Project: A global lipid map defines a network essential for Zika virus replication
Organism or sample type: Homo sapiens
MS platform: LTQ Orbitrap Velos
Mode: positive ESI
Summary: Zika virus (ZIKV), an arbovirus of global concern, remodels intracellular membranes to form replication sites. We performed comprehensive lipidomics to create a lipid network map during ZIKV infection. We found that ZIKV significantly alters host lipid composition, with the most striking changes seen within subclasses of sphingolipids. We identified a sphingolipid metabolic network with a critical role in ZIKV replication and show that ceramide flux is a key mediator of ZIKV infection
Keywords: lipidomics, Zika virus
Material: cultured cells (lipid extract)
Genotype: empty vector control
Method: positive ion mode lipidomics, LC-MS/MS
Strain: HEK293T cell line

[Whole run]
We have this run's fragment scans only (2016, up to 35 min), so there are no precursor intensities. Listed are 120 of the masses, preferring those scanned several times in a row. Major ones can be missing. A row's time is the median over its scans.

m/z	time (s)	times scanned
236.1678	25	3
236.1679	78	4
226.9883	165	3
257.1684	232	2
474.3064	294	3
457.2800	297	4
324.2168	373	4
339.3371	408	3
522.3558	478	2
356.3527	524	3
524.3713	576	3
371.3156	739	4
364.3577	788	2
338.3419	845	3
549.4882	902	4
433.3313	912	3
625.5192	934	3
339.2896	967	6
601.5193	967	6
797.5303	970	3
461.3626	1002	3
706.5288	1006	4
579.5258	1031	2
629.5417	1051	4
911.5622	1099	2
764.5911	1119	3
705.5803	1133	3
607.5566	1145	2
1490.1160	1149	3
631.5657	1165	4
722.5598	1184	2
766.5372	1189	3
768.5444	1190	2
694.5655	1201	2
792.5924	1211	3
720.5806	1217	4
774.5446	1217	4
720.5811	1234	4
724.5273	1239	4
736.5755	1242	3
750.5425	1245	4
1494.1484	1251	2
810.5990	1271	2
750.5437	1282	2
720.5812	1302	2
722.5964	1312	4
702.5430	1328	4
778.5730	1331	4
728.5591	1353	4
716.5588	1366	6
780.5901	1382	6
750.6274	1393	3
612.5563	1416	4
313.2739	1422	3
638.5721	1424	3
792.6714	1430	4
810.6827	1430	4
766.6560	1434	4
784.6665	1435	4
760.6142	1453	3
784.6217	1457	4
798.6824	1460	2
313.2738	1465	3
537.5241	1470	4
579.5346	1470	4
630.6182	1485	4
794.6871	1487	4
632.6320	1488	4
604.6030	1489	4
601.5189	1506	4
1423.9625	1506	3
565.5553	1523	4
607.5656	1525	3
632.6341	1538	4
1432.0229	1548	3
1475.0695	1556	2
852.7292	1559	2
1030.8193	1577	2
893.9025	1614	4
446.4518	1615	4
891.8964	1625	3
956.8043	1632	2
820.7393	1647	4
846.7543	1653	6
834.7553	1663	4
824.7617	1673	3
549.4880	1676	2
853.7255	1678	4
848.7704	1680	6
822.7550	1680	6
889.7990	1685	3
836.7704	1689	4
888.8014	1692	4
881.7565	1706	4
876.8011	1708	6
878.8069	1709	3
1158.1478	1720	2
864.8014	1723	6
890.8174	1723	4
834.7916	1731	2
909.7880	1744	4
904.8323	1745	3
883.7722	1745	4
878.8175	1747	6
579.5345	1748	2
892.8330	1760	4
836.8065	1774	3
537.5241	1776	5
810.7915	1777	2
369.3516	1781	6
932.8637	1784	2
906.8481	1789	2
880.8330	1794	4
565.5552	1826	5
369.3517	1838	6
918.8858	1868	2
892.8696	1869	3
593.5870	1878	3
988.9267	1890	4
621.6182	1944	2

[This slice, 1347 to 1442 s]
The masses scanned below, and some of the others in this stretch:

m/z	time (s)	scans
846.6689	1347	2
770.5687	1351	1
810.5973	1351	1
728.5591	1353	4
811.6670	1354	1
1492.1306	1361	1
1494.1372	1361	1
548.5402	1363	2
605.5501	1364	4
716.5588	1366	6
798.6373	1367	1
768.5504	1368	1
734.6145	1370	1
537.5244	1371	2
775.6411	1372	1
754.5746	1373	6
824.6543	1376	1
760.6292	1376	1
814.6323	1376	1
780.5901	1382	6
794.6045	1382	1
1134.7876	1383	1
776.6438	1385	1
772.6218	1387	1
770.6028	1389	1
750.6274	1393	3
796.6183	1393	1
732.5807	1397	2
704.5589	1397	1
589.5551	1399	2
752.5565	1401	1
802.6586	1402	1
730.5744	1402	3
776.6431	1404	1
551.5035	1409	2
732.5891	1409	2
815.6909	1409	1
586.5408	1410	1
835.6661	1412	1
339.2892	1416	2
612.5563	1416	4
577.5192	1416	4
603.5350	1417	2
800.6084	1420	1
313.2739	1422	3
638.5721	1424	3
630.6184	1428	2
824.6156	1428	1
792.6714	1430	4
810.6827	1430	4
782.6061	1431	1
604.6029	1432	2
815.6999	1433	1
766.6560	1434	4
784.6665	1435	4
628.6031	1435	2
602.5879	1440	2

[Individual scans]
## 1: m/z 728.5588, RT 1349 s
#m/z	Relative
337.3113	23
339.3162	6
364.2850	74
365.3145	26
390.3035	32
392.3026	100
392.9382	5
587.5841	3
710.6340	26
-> Ion formula C41H79NO7P+; adduct and structure open. A better scan would help confirm this.

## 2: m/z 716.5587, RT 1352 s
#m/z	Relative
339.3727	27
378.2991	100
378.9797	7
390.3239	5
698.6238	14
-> Ion formula C40H79NO7P+; adduct and structure open. A better scan would help confirm this.

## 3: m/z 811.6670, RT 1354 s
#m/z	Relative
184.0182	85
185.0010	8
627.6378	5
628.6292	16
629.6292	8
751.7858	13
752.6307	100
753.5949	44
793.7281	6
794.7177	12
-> Likely the lipid SM 42:3;O2 (C47H91N2O6P, [M+H]+). A better scan would help confirm this.
Assigned peaks:
  752.6307 C45H87NO5P+
  185.0010 C7H6O4P+

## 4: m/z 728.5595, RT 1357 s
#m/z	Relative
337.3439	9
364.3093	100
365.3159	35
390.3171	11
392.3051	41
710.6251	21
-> Best ion formula, uncertain: C41H79NO7P+. A better scan would help confirm this.

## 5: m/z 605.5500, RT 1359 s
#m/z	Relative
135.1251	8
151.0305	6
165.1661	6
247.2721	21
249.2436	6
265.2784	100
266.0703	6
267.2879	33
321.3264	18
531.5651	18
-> Ion formula C39H73O4+; adduct and structure open. A better scan would help confirm this. Some main peaks are unassigned, so the spectrum may be mixed.

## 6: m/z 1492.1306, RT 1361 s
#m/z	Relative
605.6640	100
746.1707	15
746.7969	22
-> Best ion formula, uncertain: C82H161N2O16P2+. This ion alone may not settle the call. Some main peaks are unassigned, so the spectrum may be mixed.

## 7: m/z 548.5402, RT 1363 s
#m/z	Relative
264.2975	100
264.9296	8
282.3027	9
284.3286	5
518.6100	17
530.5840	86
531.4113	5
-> Ion formula C36H70NO2+; adduct and structure open. A better scan would help confirm this. Some main peaks are unassigned, so the spectrum may be mixed.

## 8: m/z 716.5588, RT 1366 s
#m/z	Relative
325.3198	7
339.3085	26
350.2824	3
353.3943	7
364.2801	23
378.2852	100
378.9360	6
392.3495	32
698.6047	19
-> Ion formula C40H79NO7P+; adduct and structure open. A better scan would help confirm this.

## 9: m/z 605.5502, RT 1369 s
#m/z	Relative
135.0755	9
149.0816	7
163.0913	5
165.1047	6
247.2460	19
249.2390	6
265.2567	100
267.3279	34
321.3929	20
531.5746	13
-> Best ion formula, uncertain: C39H73O4+. Some main peaks are unassigned, so the spectrum may be mixed.

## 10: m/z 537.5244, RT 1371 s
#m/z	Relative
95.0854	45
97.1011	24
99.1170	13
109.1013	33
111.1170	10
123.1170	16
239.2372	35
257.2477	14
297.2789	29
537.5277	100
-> Tentative formulas, best first: C35H69O3+, score 0.85. The first would be C35H68O3 as [M+H]+. If C35H69O3+: fragments: 297.2789 C19H37O2+, 257.2477 C16H33O2+, 239.2372 C16H31O+, 123.1170 C9H15+, 111.1170 C8H15+, 109.1013 C8H13+, 99.1170 C7H15+, 97.1011 C7H13+, 95.0854 C7H11+. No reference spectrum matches.

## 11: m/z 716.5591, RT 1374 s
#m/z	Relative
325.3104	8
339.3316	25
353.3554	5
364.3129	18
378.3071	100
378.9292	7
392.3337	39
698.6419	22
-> Ion formula C40H79NO7P+; adduct and structure open. A better scan would help confirm this.

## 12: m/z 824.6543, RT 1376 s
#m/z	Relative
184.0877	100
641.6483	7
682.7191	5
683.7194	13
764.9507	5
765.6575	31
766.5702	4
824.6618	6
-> Best ion formula, uncertain: C48H91NO7P+. A better scan would help confirm this.
Assigned peaks:
  824.6618 precursor
  184.0877 C13H12O+•

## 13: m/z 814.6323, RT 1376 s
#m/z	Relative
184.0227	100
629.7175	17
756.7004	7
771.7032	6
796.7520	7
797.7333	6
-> Ion formula C46H89NO8P+; adduct and structure open. A better scan would help confirm this.

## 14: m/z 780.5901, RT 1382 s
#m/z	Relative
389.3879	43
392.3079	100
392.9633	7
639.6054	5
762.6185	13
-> Best ion formula, uncertain: C45H83NO7P+. A better scan would help confirm this.

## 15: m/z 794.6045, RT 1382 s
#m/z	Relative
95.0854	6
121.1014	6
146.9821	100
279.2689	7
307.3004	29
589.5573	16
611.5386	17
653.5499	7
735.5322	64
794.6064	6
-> Tentatively the lipid PC O-36:2 (C44H86NO7P, [M+Na]+).
Assigned peaks:
  794.6064 precursor
  735.5322 C41H77NaO7P+
  589.5573 C39H73O3+
  307.3004 C21H39O+
  279.2689 C19H35O+
  146.9821 C2H5NaO4P+
  121.1014 C9H13+
  95.0854 C7H11+

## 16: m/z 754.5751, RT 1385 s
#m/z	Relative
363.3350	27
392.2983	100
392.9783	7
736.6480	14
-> Ion formula C43H81NO7P+; adduct and structure open. A better scan would help confirm this.

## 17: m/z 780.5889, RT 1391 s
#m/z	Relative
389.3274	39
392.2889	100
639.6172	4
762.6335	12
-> Best ion formula, uncertain: C45H83NO7P+.

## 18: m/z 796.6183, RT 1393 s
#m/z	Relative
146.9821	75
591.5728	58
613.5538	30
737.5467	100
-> Best ion formula, uncertain: C44H88NNaO7P+. Class: Glycerophospholipids.
Assigned peaks:
  737.5467 C41H79NaO7P+
  613.5538 C39H74NaO3+
  591.5728 C39H75O3+
  146.9821 C2H5NaO4P+

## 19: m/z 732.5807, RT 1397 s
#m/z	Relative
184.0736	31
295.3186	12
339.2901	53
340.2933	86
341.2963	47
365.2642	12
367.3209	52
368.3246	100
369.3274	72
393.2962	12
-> Best ion formula, uncertain: C41H81NO7P+. The selected precursor is its M+2 isotope peak.

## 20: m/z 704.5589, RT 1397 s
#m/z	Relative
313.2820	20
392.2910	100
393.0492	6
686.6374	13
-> Best ion formula, uncertain: C39H79NO7P+. A better scan would help confirm this.

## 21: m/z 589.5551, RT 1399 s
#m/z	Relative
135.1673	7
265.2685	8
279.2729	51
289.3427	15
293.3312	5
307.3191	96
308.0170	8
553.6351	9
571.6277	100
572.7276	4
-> Ion formula C39H73O3+; adduct and structure open. A better scan would help confirm this. Some main peaks are unassigned, so the spectrum may be mixed.

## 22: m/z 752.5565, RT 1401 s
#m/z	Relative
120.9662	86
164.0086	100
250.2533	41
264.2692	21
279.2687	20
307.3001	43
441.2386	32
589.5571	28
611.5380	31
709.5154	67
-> Likely the lipid PE O-36:2 (C41H80NO7P, [M+Na]+). This ion alone may not settle the call.
Assigned peaks:
  709.5154 C39H75NaO7P+
  611.5380 C39H72NaO3+
  589.5571 C39H73O3+
  441.2386 C21H39NaO6P+
  307.3001 C21H39O+
  279.2687 C19H35O+
  264.2692 C18H34N+
  250.2533 C17H32N+
  164.0086 C2H8NNaO4P+

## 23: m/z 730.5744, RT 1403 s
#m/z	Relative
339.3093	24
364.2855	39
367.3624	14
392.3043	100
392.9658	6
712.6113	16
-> Comes out with scan 22, and together they fit one molecule, C41H80NO7P, as [M+Na]+ there and [M+H]+ here. So this ion is probably C41H81NO7P+.
Assigned peaks:
  364.2855 C22H38NO3+

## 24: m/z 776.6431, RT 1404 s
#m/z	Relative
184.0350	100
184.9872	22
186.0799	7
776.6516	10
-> Best ion formula, uncertain: C44H89NO7P+. The selected precursor is its M+2 isotope peak.

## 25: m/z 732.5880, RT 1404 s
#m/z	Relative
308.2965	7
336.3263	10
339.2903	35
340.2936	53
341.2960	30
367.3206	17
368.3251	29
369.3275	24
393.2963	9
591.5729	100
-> Best ion formula, uncertain: C41H83NO7P+. Class: Glycerophospholipids.
Assigned peaks:
  591.5729 C39H75O3+
  367.3206 C23H43O3+
  339.2903 C21H39O3+
  336.3263 C22H42NO+

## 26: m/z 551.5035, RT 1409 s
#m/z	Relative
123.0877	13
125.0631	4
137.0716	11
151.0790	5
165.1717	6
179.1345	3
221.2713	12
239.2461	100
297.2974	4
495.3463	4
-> Ion formula C35H67O4+; adduct and structure open. A better scan would help confirm this.

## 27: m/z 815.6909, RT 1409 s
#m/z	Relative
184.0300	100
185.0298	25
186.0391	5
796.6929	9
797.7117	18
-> Best ion formula, uncertain: C47H94N2O6P+. The selected precursor is its M+2 isotope peak.

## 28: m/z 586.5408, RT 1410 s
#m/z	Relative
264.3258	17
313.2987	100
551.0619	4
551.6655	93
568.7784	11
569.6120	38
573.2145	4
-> Ion formula C35H72NO5+; adduct and structure open. Some main peaks are unassigned, so the spectrum may be mixed.

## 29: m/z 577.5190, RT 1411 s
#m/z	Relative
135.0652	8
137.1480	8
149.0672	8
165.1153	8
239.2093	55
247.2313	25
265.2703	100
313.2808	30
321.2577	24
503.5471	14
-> Best ion formula, uncertain: C37H69O4+. Some main peaks are unassigned, so the spectrum may be mixed.

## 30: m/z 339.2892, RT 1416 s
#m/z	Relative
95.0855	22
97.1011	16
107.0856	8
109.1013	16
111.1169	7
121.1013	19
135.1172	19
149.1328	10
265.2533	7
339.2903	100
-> C21H39O3+; most likely C21H40O4 as [M+H-H2O]+. No structure assigned.
Assigned peaks:
  339.2903 precursor
  265.2533 C18H33O+
  149.1328 C11H17+
  135.1172 C10H15+
  121.1013 C9H13+
  111.1169 C8H15+
  109.1013 C8H13+
  107.0856 C8H11+
  97.1011 C7H13+
  95.0855 C7H11+

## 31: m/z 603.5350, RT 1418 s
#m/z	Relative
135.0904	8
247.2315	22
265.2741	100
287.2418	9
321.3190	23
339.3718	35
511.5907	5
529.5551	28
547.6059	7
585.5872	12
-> Best ion formula, uncertain: C39H71O4+. Some main peaks are unassigned, so the spectrum may be mixed.

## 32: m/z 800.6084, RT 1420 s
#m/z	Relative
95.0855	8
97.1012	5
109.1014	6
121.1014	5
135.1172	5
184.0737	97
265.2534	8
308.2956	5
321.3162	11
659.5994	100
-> By mass alone: 135.1172 C10H15+, 109.1014 C8H13+, 97.1012 C7H13+, 95.0855 C7H11+. No confident formula. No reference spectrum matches.

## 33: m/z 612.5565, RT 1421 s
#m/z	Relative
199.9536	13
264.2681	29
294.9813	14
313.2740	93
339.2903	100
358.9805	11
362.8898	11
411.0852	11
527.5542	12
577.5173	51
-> Best ion formula, uncertain: C37H74NO5+. A better scan would help confirm this.
Assigned peaks:
  339.2903 C21H39O3+
  313.2740 C19H37O3+
  264.2681 C18H34N+

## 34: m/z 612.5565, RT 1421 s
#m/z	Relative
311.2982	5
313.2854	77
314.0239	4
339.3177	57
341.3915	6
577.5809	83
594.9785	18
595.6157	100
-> Ion formula C37H74NO5+; adduct and structure open. A better scan would help confirm this. Some main peaks are unassigned, so the spectrum may be mixed.

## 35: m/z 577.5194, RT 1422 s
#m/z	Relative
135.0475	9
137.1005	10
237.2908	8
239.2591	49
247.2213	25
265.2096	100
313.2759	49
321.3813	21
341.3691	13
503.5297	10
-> Best ion formula, uncertain: C37H69O4+. Some main peaks are unassigned, so the spectrum may be mixed.

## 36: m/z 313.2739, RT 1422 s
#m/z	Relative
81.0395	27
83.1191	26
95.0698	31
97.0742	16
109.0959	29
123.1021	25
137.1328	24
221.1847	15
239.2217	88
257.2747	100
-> Best ion formula, uncertain: C19H37O3+. Some main peaks are unassigned, so the spectrum may be mixed.

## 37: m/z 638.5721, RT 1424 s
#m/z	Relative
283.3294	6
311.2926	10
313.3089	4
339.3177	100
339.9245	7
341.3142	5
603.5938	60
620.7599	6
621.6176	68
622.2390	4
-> Best ion formula, uncertain: C39H76NO5+. A better scan would help confirm this. Some main peaks are unassigned, so the spectrum may be mixed.

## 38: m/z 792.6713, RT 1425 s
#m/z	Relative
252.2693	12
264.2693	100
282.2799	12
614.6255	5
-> Likely the lipid HexCer 42:2;O2 (C48H91NO8, [M+H-H2O]+).
Assigned peaks:
  614.6255 C42H80NO+
  282.2799 C18H36NO+
  264.2693 C18H34N+
  252.2693 C17H34N+

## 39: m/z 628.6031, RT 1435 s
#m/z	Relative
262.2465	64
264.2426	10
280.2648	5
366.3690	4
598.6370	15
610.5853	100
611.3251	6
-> Ion formula C42H78NO2+; adduct and structure open. A better scan would help confirm this.

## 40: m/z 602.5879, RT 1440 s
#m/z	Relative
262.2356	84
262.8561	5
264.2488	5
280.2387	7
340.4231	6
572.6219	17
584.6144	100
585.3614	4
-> Ion formula C40H76NO2+; adduct and structure open. A better scan would help confirm this. Some main peaks are unassigned, so the spectrum may be mixed.

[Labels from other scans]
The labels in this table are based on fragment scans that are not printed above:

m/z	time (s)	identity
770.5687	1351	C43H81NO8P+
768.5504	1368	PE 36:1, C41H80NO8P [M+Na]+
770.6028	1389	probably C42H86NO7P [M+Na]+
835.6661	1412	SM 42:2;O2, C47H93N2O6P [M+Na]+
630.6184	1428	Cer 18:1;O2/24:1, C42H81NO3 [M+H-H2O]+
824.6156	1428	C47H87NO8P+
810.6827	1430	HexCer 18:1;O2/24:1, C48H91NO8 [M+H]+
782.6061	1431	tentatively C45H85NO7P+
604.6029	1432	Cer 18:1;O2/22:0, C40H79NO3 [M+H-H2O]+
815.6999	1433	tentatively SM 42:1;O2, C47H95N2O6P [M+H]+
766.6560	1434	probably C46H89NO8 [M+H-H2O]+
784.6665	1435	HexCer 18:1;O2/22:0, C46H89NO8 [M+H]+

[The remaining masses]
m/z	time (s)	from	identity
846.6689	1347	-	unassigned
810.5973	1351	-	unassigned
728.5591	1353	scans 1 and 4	probably C41H79NO7P+
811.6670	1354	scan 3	likely SM 42:3;O2, C47H91N2O6P [M+H]+
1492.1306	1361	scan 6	tentatively C82H161N2O16P2+ (the spectrum may be mixed)
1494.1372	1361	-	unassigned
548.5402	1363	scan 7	probably C36H70NO2+ (the spectrum may be mixed)
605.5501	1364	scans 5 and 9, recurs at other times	probably C39H73O4+ (the spectrum may be mixed) (perhaps background, or a peak's tail)
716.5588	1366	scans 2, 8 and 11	probably C40H79NO7P+
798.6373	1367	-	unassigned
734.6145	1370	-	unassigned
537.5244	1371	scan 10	unassigned
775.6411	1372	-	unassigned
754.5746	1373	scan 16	probably C43H81NO7P+
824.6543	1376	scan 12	tentatively C48H91NO7P+
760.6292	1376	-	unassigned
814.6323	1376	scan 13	probably C46H89NO8P+
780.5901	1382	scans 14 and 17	tentatively C45H83NO7P+
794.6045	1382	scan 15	tentatively PC O-36:2, C44H86NO7P [M+Na]+
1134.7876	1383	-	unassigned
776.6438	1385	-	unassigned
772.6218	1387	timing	probably [M+H]+ of the molecule that gives 794.6045 (tentatively PC O-36:2)
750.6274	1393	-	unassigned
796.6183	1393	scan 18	tentatively C44H88NNaO7P+
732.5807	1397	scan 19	perhaps an isotope peak of C41H81NO7P+
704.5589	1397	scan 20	tentatively C39H79NO7P+
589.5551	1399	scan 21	probably C39H73O3+ (the spectrum may be mixed)
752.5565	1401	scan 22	likely PE O-36:2, C41H80NO7P [M+Na]+
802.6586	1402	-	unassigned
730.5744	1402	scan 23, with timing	probably [M+H]+ of the molecule that gives 752.5565 (likely PE O-36:2)
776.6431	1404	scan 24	perhaps an isotope peak of C44H89NO7P+
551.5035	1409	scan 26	probably C35H67O4+
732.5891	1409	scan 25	tentatively C41H83NO7P+
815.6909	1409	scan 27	perhaps an isotope peak of C47H94N2O6P+
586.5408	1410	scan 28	probably C35H72NO5+ (the spectrum may be mixed)
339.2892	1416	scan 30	probably C21H40O4 [M+H-H2O]+
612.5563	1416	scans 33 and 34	tentatively C37H74NO5+
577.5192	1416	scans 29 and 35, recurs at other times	tentatively C37H69O4+ (the spectrum may be mixed) (perhaps background, or a peak's tail)
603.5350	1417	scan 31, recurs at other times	tentatively C39H71O4+ (the spectrum may be mixed) (perhaps background, or a peak's tail)
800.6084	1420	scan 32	unassigned
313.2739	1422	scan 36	tentatively C19H37O3+ (the spectrum may be mixed)
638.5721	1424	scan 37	tentatively C39H76NO5+ (the spectrum may be mixed)
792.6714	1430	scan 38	likely HexCer 42:2;O2, C48H91NO8 [M+H-H2O]+
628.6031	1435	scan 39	probably C42H78NO2+
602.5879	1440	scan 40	probably C40H76NO2+ (the spectrum may be mixed)

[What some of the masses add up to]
- At 1382 s, 2 masses probably come from one molecule, tentatively PC O-36:2 (C44H86NO7P): 794.6045 [M+Na]+ and 772.6218 [M+H]+.
- At 1401 s, 2 masses probably come from one molecule, likely PE O-36:2 (C41H80NO7P): 752.5565 [M+Na]+ and 730.5744 [M+H]+.